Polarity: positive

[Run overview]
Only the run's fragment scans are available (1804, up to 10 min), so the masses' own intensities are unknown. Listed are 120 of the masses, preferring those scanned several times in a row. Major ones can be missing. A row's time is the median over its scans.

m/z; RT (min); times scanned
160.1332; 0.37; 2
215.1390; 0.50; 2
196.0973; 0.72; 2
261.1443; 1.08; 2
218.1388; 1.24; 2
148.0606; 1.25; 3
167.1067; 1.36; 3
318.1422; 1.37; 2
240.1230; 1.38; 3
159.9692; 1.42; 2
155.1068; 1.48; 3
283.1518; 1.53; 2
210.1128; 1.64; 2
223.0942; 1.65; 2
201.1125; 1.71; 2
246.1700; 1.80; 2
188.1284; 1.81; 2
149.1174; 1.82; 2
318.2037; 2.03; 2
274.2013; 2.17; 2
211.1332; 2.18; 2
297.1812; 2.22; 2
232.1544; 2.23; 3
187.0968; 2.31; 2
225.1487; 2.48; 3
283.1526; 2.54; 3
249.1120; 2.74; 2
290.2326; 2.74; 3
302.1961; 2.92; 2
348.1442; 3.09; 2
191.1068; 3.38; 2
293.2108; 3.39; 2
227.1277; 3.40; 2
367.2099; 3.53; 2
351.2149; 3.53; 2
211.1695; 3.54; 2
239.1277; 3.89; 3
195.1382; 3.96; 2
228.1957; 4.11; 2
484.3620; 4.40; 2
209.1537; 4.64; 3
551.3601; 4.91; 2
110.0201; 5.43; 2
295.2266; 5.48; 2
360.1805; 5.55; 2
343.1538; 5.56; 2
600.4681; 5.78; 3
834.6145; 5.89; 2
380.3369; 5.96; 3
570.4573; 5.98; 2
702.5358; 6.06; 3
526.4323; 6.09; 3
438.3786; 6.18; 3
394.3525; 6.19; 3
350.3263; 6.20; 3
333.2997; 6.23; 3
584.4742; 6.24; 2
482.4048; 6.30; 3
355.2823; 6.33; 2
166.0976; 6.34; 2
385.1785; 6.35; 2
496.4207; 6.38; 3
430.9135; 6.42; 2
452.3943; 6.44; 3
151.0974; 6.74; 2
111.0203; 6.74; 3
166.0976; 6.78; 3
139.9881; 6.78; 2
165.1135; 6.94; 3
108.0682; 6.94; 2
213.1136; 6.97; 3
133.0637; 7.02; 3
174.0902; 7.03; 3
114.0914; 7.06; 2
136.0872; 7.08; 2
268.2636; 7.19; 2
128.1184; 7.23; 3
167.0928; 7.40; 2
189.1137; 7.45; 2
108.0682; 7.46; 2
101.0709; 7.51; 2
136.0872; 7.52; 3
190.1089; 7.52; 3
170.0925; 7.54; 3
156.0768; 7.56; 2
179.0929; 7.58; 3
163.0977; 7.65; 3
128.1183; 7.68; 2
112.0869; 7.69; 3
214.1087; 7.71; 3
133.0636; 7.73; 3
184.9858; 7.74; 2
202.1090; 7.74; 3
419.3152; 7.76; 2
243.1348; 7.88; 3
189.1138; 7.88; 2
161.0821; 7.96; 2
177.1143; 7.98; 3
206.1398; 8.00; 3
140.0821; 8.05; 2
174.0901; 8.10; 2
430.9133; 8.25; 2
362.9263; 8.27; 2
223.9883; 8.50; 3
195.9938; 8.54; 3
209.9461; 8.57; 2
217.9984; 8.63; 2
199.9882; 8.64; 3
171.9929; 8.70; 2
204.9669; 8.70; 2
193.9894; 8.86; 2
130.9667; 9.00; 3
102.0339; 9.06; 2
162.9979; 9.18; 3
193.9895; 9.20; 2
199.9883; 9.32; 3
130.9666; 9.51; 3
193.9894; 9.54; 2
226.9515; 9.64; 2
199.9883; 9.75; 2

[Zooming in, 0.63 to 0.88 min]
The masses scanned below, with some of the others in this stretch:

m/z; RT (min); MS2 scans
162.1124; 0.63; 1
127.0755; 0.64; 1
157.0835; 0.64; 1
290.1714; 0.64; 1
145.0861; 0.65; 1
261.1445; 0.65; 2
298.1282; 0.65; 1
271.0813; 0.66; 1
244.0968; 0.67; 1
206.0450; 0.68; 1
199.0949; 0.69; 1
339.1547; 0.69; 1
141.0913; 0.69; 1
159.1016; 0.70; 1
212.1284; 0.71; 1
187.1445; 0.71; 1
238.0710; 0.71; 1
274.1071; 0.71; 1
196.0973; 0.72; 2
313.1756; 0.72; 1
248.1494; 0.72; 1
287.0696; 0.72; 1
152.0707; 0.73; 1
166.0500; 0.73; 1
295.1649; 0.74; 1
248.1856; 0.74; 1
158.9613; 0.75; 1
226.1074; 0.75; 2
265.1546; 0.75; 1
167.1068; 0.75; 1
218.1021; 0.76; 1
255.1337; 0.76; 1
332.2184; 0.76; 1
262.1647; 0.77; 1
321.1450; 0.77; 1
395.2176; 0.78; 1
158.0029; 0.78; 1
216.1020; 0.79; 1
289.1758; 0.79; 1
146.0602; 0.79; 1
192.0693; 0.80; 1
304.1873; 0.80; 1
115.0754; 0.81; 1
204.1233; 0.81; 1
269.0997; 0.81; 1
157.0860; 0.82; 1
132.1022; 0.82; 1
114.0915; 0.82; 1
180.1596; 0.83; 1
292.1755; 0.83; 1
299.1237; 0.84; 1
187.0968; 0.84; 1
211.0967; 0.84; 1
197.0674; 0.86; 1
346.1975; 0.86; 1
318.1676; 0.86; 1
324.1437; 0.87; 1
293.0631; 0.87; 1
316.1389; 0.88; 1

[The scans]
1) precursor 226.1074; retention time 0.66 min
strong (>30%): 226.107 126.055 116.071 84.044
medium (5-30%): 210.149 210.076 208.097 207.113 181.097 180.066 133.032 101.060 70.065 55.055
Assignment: The ion is C11H16NO4+. Estimated probability 0.98.
Annotated peaks:
55.055 C4H7+
70.065 C4H8N+
84.044 C4H6NO+
101.060 C5H9O2+
116.071 C5H10NO2+
126.055 C6H8NO2+
180.066 C9H10NO3+ (C2H6O lost)
208.097 C11H14NO3+ (H2O lost)
210.076 C10H12NO4+ (CH4 lost)
226.107 C11H16NO4+ (precursor)

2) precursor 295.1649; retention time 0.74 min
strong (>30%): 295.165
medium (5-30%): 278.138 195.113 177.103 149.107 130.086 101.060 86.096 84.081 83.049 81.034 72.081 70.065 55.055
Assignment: Ion formula probably C15H23N2O4+. Estimated probability 0.81.
Annotated peaks:
55.055 C4H7+
70.065 C4H8N+
72.081 C4H10N+
81.034 C5H5O+
83.049 C5H7O+
84.081 C5H10N+
86.096 C5H12N+
101.060 C5H9O2+
130.086 C6H12NO2+
149.107 C9H13N2+
177.103 C10H13N2O+
195.113 C10H15N2O2+
278.138 C15H20NO4+ (NH3 lost)
295.165 C15H23N2O4+ (precursor)

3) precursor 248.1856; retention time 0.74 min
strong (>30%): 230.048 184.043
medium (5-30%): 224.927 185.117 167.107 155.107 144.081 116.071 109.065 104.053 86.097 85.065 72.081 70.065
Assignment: The ion is C12H26NO4+. A better scan would help confirm this.

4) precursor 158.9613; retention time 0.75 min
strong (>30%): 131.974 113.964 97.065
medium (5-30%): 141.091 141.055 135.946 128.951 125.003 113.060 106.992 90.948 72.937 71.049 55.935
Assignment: Reads as salt cluster ion. Estimated probability 0.80.

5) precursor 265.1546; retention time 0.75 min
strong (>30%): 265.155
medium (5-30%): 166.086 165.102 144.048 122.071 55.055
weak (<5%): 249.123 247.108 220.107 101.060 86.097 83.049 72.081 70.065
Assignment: The ion is C14H21N2O3+. A better scan would help confirm this. Estimated probability 0.97.
Annotated peaks:
55.055 C4H7+
70.065 C4H8N+
72.081 C4H10N+
83.049 C5H7O+
86.097 C5H12N+
101.060 C5H9O2+
165.102 C9H13N2O+
166.086 C9H12NO2+ (C5H9NO lost)
249.123 C13H17N2O3+ (CH4 lost)
265.155 C14H21N2O3+ (precursor)

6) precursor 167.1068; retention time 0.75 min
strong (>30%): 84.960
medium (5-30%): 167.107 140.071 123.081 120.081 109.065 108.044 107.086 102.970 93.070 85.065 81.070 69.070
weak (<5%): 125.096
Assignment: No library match. No confident formula. Low-mass fragments fit 123.081 C8H11O+, 120.081 C8H10N+, 109.065 C7H9O+, 108.044 C6H6NO+, 107.086 C8H11+, 93.070 C7H9+, 85.065 C5H9O+, 81.070 C6H9+, 69.070 C5H9+.

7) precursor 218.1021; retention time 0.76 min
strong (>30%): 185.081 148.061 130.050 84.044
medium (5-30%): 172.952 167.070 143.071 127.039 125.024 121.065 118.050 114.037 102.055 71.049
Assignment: Tentatively 2-(butanoylamino)pentanedioic acid, CCCC(=O)NC(CCC(=O)O)C(=O)O or a related isomer (C9H15NO5, [M+H]+). Estimated probability 0.51. Likely class: Carboxylic acids and derivatives. A better scan would help confirm this.
Chance of each structure for C9H15NO5 [M+H]+:
2-(butanoylamino)pentanedioic acid, CCCC(=O)NC(CCC(=O)O)C(=O)O: 0.25
something else: 0.75
Annotated peaks:
71.049 C4H7O+
84.044 C4H6NO+
102.055 C4H8NO2+
118.050 C4H8NO3+
121.065 C8H9O+
125.024 C6H5O3+
127.039 C6H7O3+ (C3H9NO2 lost)
130.050 C5H8NO3+ (C4H8O2 lost)
143.071 C7H11O3+ (C2H5NO2 lost)
148.061 C5H10NO4+ (C4H6O lost)

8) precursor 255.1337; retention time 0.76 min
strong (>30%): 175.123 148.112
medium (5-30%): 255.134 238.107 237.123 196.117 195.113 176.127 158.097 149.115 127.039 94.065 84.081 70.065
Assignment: Tentatively pyrraline, NC(CCCCn1c(C=O)ccc1CO)C(=O)O (C12H18N2O4, [M+H]+). Estimated probability 0.51.
Chance of each structure for C12H18N2O4 [M+H]+:
pyrraline, NC(CCCCn1c(C=O)ccc1CO)C(=O)O: 0.51
something else: 0.49
Annotated peaks:
70.065 C4H8N+
84.081 C5H10N+
94.065 C6H8N+
127.039 C6H7O3+
148.112 C10H14N+
158.097 C11H12N+
175.123 C11H15N2+ (CH4O4 lost)
195.113 C10H15N2O2+ (C2H4O2 lost)
237.123 C12H17N2O3+ (H2O lost)
238.107 C12H16NO4+ (NH3 lost)
255.134 C12H19N2O4+ (precursor)

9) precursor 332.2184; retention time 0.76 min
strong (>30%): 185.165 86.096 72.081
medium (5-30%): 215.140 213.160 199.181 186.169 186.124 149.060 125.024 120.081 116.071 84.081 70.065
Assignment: Likely formula C15H29N3O5 ([M+H]+, ion C15H30N3O5+). Estimated probability 0.96.
Chance of each structure for C15H29N3O5 [M+H]+:
Leu-Val-Thr, CC(C)CC(N)C(=O)NC(C(=O)NC(C(=O)O)C(C)O)C(C)C: 0.09
Ile-Val-Thr, CCC(C)C(N)C(=O)NC(C(=O)NC(C(=O)O)C(C)O)C(C)C: 0.03
something else: 0.88
Annotated peaks:
70.065 C4H8N+
72.081 C4H10N+
84.081 C5H10N+
86.096 C5H12N+
116.071 C5H10NO2+
120.081 C8H10N+
125.024 C6H5O3+
149.060 C9H9O2+
185.165 C10H21N2O+
186.124 C8H16N3O2+
199.181 C11H23N2O+
213.160 C11H21N2O2+
215.140 C10H19N2O3+

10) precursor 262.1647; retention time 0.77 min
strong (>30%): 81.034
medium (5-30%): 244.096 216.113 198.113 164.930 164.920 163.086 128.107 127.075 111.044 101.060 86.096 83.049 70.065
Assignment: Ion formula probably C12H24NO5+. Estimated probability 0.58.
Annotated peaks:
70.065 C4H8N+
81.034 C5H5O+
83.049 C5H7O+
86.096 C5H12N+
101.060 C5H9O2+
111.044 C6H7O2+
127.075 C7H11O2+
128.107 C7H14NO+
198.113 C10H16NO3+

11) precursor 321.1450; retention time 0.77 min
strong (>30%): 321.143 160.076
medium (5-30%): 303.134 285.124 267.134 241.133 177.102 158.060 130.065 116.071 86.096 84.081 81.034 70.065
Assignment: Likely formula C16H20N2O5 ([M+H]+, ion C16H21N2O5+). Estimated probability 0.95.
Annotated peaks:
70.065 C4H8N+
81.034 C5H5O+
84.081 C5H10N+
86.096 C5H12N+
116.071 C5H10NO2+
130.065 C9H8N+
158.060 C10H8NO+
160.076 C10H10NO+
177.102 C10H13N2O+
241.133 C15H17N2O+ (CH4O4 lost)
267.134 C13H19N2O4+ (C3H2O lost)
285.124 C16H17N2O3+ (2 H2O lost)
303.134 C16H19N2O4+ (H2O lost)
321.143 C16H21N2O5+ (precursor)

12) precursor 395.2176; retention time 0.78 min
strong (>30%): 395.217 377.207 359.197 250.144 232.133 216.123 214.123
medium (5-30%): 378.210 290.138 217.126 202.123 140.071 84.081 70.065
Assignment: Likely formula C20H30N2O6 ([M+H]+, ion C20H31N2O6+). Estimated probability 0.81.
Annotated peaks:
70.065 C4H8N+
84.081 C5H10N+
140.071 C7H10NO2+
202.123 C13H16NO+
214.123 C14H16NO+
216.123 C10H18NO4+
232.133 C14H18NO2+
250.144 C14H20NO3+
290.138 C16H20NO4+
359.197 C20H27N2O4+ (2 H2O lost)
377.207 C20H29N2O5+ (H2O lost)
395.217 C20H31N2O6+ (precursor)

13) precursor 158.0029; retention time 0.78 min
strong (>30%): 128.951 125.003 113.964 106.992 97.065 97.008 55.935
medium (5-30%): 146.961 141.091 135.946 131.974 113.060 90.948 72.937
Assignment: Probably not a sample metabolite as such: iron adduct ion, FeC5H10O2+. Estimated probability 0.97.

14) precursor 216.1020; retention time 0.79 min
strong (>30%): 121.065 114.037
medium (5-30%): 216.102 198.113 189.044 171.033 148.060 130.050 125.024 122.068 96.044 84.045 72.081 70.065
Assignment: Ion formula probably C13H14NO2+. Estimated probability 0.62.
Annotated peaks:
70.065 C4H8N+
84.045 C4H6NO+
96.044 C5H6NO+
121.065 C8H9O+ (C5H5NO lost)
216.102 C13H14NO2+ (precursor)

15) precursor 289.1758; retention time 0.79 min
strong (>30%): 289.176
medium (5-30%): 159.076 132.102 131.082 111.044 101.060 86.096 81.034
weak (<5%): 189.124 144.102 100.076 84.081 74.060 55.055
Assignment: The ion is C13H25N2O5+. Estimated probability 0.93. Likely class: Carboxylic acids and derivatives.
Annotated peaks:
55.055 C4H7+
74.060 C3H8NO+
81.034 C5H5O+
84.081 C5H10N+
86.096 C5H12N+
100.076 C5H10NO+
101.060 C5H9O2+
111.044 C6H7O2+
131.082 C5H11N2O2+
132.102 C6H14NO2+
144.102 C7H14NO2+
159.076 C6H11N2O3+
189.124 C8H17N2O3+
289.176 C13H25N2O5+ (precursor)

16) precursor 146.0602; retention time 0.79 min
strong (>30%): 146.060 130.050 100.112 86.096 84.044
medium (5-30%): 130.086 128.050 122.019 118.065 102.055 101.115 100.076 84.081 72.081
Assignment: Ion formula probably C9H8NO+. A better scan would help confirm this. Much of the strong signal is not assigned to this ion.

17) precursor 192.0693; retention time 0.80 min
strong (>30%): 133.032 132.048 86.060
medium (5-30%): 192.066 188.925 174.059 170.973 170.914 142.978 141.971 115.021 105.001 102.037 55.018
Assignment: [M+H]+ of C7H13NO3S, probably 3-(2-acetamidoethylsulfanyl)propanoic acid, CC(=O)NCCSCCC(=O)O. Estimated probability 0.71.
Chance of each structure for C7H13NO3S [M+H]+:
3-(2-acetamidoethylsulfanyl)propanoic acid, CC(=O)NCCSCCC(=O)O: 0.71
something else: 0.29
Annotated peaks:
55.018 C3H3O+
86.060 C4H8NO+ (piece *CCNC(C)=O)
102.037 C4H8NS+ (C3H6O3 lost)
105.001 C3H5O2S+ (C4H9NO lost)
115.021 C5H7OS+ (C2H7NO2 lost)
132.048 C5H10NOS+ (piece *CSCCNC(C)=O)
133.032 C5H9O2S+ (piece *CCSCCC(=O)O)
174.059 C7H12NO2S+ (H2O lost)

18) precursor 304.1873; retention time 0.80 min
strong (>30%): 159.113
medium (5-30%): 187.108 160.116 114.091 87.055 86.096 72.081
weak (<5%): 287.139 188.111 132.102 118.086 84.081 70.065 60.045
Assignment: Tentatively Ser-Val-Val, CC(C)C(NC(=O)C(NC(=O)C(N)CO)C(C)C)C(=O)O or a related isomer (C13H25N3O5, [M+H]+). Estimated probability 0.64.
Annotated peaks:
70.065 C4H8N+
72.081 C4H10N+
86.096 C5H12N+
87.055 C3H7N2O+
114.091 C6H12NO+
159.113 C7H15N2O2+
187.108 C8H15N2O3+

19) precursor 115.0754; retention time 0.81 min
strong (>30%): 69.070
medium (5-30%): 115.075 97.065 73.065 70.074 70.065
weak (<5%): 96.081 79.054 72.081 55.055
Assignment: Likely formula C6H10O2 ([M+H]+, ion C6H11O2+). Estimated probability 0.99.
Chance of each structure for C6H10O2 [M+H]+:
Caprolactone, O=C1CCCCCO1: 0.31
5-Hexanolide, CC1CCCC(=O)O1: 0.05
Gamma-Caprolactone, CCC1CCC(=O)O1: 0.04
something else: 0.60
Annotated peaks:
55.055 C4H7+ (C2H4O2 lost)
69.070 C5H9+ (CH2O2 lost)
73.065 C4H9O+ (C2H2O lost)
97.065 C6H9O+ (H2O lost)
115.075 C6H11O2+ (precursor)

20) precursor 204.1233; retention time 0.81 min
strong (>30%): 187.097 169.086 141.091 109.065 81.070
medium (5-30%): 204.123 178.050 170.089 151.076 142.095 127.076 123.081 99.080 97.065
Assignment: The ion is C9H18NO4+. Estimated probability 1.00.
Annotated peaks:
81.070 C6H9+
97.065 C6H9O+
99.080 C6H11O+
109.065 C7H9O+
123.081 C8H11O+
127.076 C7H11O2+ (C2H7NO2 lost)
141.091 C8H13O2+ (CH5NO2 lost)
151.076 C9H11O2+ (2 H2O + NH3 lost)
169.086 C9H13O3+ (H2O + NH3 lost)
187.097 C9H15O4+ (NH3 lost)
204.123 C9H18NO4+ (precursor)

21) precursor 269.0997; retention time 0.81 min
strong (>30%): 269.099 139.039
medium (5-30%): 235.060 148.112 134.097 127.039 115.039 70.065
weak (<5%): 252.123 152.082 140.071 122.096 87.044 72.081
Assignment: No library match. No confident formula. Low-mass fragments fit 152.082 C7H10N3O+, 148.112 C10H14N+, 140.071 C7H10NO2+, 134.097 C9H12N+, 127.039 C6H7O3+, 122.096 C8H12N+, 115.039 C5H7O3+, 87.044 C4H7O2+, 72.081 C4H10N+, 70.065 C4H8N+.

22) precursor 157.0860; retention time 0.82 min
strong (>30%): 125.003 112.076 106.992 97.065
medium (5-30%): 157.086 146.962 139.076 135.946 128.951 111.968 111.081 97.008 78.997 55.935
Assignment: Likely formula C8H12O3 ([M+H]+, ion C8H13O3+). Much of the strong signal is not assigned to this ion.

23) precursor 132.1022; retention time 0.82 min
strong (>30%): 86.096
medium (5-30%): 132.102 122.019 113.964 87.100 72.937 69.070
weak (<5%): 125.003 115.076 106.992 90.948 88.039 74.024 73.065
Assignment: The ion is C6H14NO2+. Possibly formed in the source. Estimated probability 1.00.
Annotated peaks:
69.070 C5H9+ (CH5NO2 lost)
74.024 C2H4NO2+ (C4H10 lost)
86.096 C5H12N+ (CH2O2 lost)
88.039 C3H6NO2+ (C3H8 lost)
132.102 C6H14NO2+ (precursor)

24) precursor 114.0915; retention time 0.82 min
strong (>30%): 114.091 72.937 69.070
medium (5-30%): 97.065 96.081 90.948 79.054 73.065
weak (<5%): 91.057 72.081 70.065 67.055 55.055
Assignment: The ion is C6H12NO+. Estimated probability 1.00.
Annotated peaks:
69.070 C5H9+ (CH3NO lost)
73.065 C4H9O+ (C2H3N lost)
79.054 C6H7+ (H2O + NH3 lost)
96.081 C6H10N+ (H2O lost)
97.065 C6H9O+ (NH3 lost)
114.091 C6H12NO+ (precursor)

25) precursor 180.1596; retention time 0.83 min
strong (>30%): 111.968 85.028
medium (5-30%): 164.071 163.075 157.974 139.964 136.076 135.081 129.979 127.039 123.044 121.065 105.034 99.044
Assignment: Reads as inorganic or metal-containing ion. A better scan would help confirm this. Estimated probability 0.78.

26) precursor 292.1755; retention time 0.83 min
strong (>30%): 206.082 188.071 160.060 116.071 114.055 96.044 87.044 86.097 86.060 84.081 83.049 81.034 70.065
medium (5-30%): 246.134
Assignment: Likely formula C13H25NO6 ([M+H]+, ion C13H26NO6+). Estimated probability 0.75.
Annotated peaks:
70.065 C4H8N+
81.034 C5H5O+
83.049 C5H7O+
84.081 C5H10N+
86.060 C4H8NO+
86.097 C5H12N+
87.044 C4H7O2+
96.044 C5H6NO+
114.055 C5H8NO2+
116.071 C5H10NO2+
160.060 C6H10NO4+
246.134 C11H20NO5+ (C2H6O lost)

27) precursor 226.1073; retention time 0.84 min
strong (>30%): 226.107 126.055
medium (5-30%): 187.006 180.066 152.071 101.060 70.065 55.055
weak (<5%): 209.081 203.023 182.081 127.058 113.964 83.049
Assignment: Likely formula C11H15NO4 ([M+H]+, ion C11H16NO4+). Estimated probability 0.90.
Chance of each structure for C11H15NO4 [M+H]+:
5-(3-hydroxy-2-methyl-4-oxo-1-pyridinyl)pentanoic acid, Cc1c(O)c(=O)ccn1CCCCC(=O)O: 0.04
Cc1cc(O)cc(=O)n1CCCCC(=O)O (in silico): 0.04
4-(3,4-dimethyl-2,5-dioxopyrrol-1-yl)pentanoic acid, CC1=C(C)C(=O)N(C(C)CCC(=O)O)C1=O: 0.03
something else: 0.89
Annotated peaks:
55.055 C4H7+
70.065 C4H8N+
83.049 C5H7O+
101.060 C5H9O2+
126.055 C6H8NO2+
152.071 C8H10NO2+ (C3H6O2 lost)
180.066 C9H10NO3+ (C2H6O lost)
182.081 C9H12NO3+ (C2H4O lost)
209.081 C11H13O4+ (NH3 lost)
226.107 C11H16NO4+ (precursor)

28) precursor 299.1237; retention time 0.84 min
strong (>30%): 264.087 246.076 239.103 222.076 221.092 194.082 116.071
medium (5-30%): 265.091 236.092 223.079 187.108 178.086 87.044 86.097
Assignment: Ion formula probably C13H19N2O6+. Estimated probability 0.74.
Chance of each structure for C13H15NO6 [M+NH4]+:
O=C(O)CCc1cc(O)c2n(c1=O)C(C(=O)O)CCC2: 0.16
something else: 0.84
Annotated peaks:
86.097 C5H12N+
87.044 C4H7O2+
116.071 C5H10NO2+
178.086 C10H12NO2+
187.108 C8H15N2O3+
194.082 C10H12NO3+
221.092 C11H13N2O3+ (C2H6O3 lost)
222.076 C11H12NO4+ (C2H7NO2 lost)
236.092 C12H14NO4+ (CH5NO2 lost)
239.103 C11H15N2O4+ (C2H4O2 lost)
246.076 C13H12NO4+ (2 H2O + NH3 lost)
264.087 C13H14NO5+ (H2O + NH3 lost)

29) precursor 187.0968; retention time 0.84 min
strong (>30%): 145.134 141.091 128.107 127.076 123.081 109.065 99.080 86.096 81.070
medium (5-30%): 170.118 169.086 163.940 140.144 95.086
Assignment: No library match. No confident formula. Mass differences fit H2O to 169.086, CH2O2 to 141.091, C2H4O2 to 127.076, CH2O2 + H2O to 123.081. Low-mass fragments fit 141.091 C8H13O2+, 127.076 C7H11O2+, 123.081 C8H11O+, 109.065 C7H9O+, 99.080 C6H11O+, 95.086 C7H11+, 81.070 C6H9+.

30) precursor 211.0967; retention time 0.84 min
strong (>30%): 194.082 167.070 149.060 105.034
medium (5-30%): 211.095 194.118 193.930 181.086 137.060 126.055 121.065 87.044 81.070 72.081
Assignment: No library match. No confident formula. Mass differences fit CH2O to 181.086. Low-mass fragments fit 121.065 C8H9O+, 87.044 C4H7O2+, 81.070 C6H9+, 72.081 C4H10N+.

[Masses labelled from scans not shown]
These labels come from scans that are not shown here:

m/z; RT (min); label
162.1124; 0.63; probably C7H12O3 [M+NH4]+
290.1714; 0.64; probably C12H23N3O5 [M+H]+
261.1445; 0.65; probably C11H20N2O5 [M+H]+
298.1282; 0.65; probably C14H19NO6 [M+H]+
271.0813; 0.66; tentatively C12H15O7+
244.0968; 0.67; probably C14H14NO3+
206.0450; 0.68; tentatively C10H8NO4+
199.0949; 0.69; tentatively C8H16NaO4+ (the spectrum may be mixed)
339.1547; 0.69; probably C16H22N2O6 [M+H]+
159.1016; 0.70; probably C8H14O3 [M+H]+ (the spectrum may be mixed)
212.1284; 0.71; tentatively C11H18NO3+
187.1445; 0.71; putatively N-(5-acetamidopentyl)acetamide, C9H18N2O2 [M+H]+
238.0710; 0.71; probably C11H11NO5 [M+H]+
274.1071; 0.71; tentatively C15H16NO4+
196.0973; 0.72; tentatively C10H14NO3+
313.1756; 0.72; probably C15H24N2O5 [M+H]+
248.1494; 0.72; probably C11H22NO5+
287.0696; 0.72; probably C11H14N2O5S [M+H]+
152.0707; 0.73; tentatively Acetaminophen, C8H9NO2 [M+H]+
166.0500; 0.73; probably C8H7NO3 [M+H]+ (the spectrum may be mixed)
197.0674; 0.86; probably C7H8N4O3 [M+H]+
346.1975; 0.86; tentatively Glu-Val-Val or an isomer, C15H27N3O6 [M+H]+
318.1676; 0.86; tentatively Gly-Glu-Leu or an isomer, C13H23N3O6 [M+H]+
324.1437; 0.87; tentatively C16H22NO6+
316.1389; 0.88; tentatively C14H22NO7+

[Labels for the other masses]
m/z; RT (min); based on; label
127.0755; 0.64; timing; probably [M+H-H2O]+ of the molecule that gives 162.1124 (C7H12O3)
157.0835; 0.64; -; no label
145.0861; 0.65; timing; probably [M+H]+ of the molecule that gives 162.1124 (C7H12O3)
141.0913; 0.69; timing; probably [M+H-H2O]+ of the molecule that gives 159.1016 (C8H14O3)
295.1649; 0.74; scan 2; tentatively C15H23N2O4+
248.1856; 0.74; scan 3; probably C12H26NO4+
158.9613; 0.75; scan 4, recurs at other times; probably a salt cluster ion (perhaps background, or a peak's tail)
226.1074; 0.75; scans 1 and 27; probably C11H15NO4 [M+H]+
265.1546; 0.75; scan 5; probably C14H21N2O3+
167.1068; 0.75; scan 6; no label
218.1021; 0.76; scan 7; tentatively 2-(butanoylamino)pentanedioic acid or an isomer, C9H15NO5 [M+H]+
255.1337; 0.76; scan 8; tentatively pyrraline, C12H18N2O4 [M+H]+
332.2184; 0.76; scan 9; probably C15H29N3O5 [M+H]+
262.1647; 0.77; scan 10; tentatively C12H24NO5+
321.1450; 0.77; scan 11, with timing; probably [M+H-H2O]+ of the molecule that gives 339.1547 (C16H22N2O6)
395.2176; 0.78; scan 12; probably C20H30N2O6 [M+H]+
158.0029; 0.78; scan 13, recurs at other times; probably an iron adduct ion (perhaps background, or a peak's tail)
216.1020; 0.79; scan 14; tentatively C13H14NO2+
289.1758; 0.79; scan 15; C13H25N2O5+
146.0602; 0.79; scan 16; tentatively C9H8NO+ (the spectrum may be mixed)
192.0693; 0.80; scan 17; likely 3-(2-acetamidoethylsulfanyl)propanoic acid, C7H13NO3S [M+H]+
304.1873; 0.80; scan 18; tentatively Ser-Val-Val or an isomer, C13H25N3O5 [M+H]+
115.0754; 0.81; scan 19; probably C6H10O2 [M+H]+
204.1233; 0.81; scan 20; C9H18NO4+
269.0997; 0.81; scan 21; no label
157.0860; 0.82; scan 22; probably C8H12O3 [M+H]+ (the spectrum may be mixed)
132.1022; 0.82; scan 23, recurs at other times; C6H14NO2+ (perhaps background, or a peak's tail)
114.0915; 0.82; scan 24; C6H12NO+
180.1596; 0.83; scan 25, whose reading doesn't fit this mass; no label
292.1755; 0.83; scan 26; probably C13H25NO6 [M+H]+
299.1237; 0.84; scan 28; tentatively C13H19N2O6+
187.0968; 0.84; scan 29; no label
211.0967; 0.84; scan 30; no label
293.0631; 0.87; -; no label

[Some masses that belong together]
- At 0.63 min, 3 masses probably come from one molecule, C7H12O3: 162.1124 [M+NH4]+, 145.0861 [M+H]+ and 127.0755 [M+H-H2O]+.
- At 0.69 min, 2 masses probably come from one molecule, C16H22N2O6: 339.1547 [M+H]+ and 321.1450 [M+H-H2O]+.
- At 0.70 min, 2 masses probably come from one molecule, C8H14O3: 159.1016 [M+H]+ and 141.0913 [M+H-H2O]+.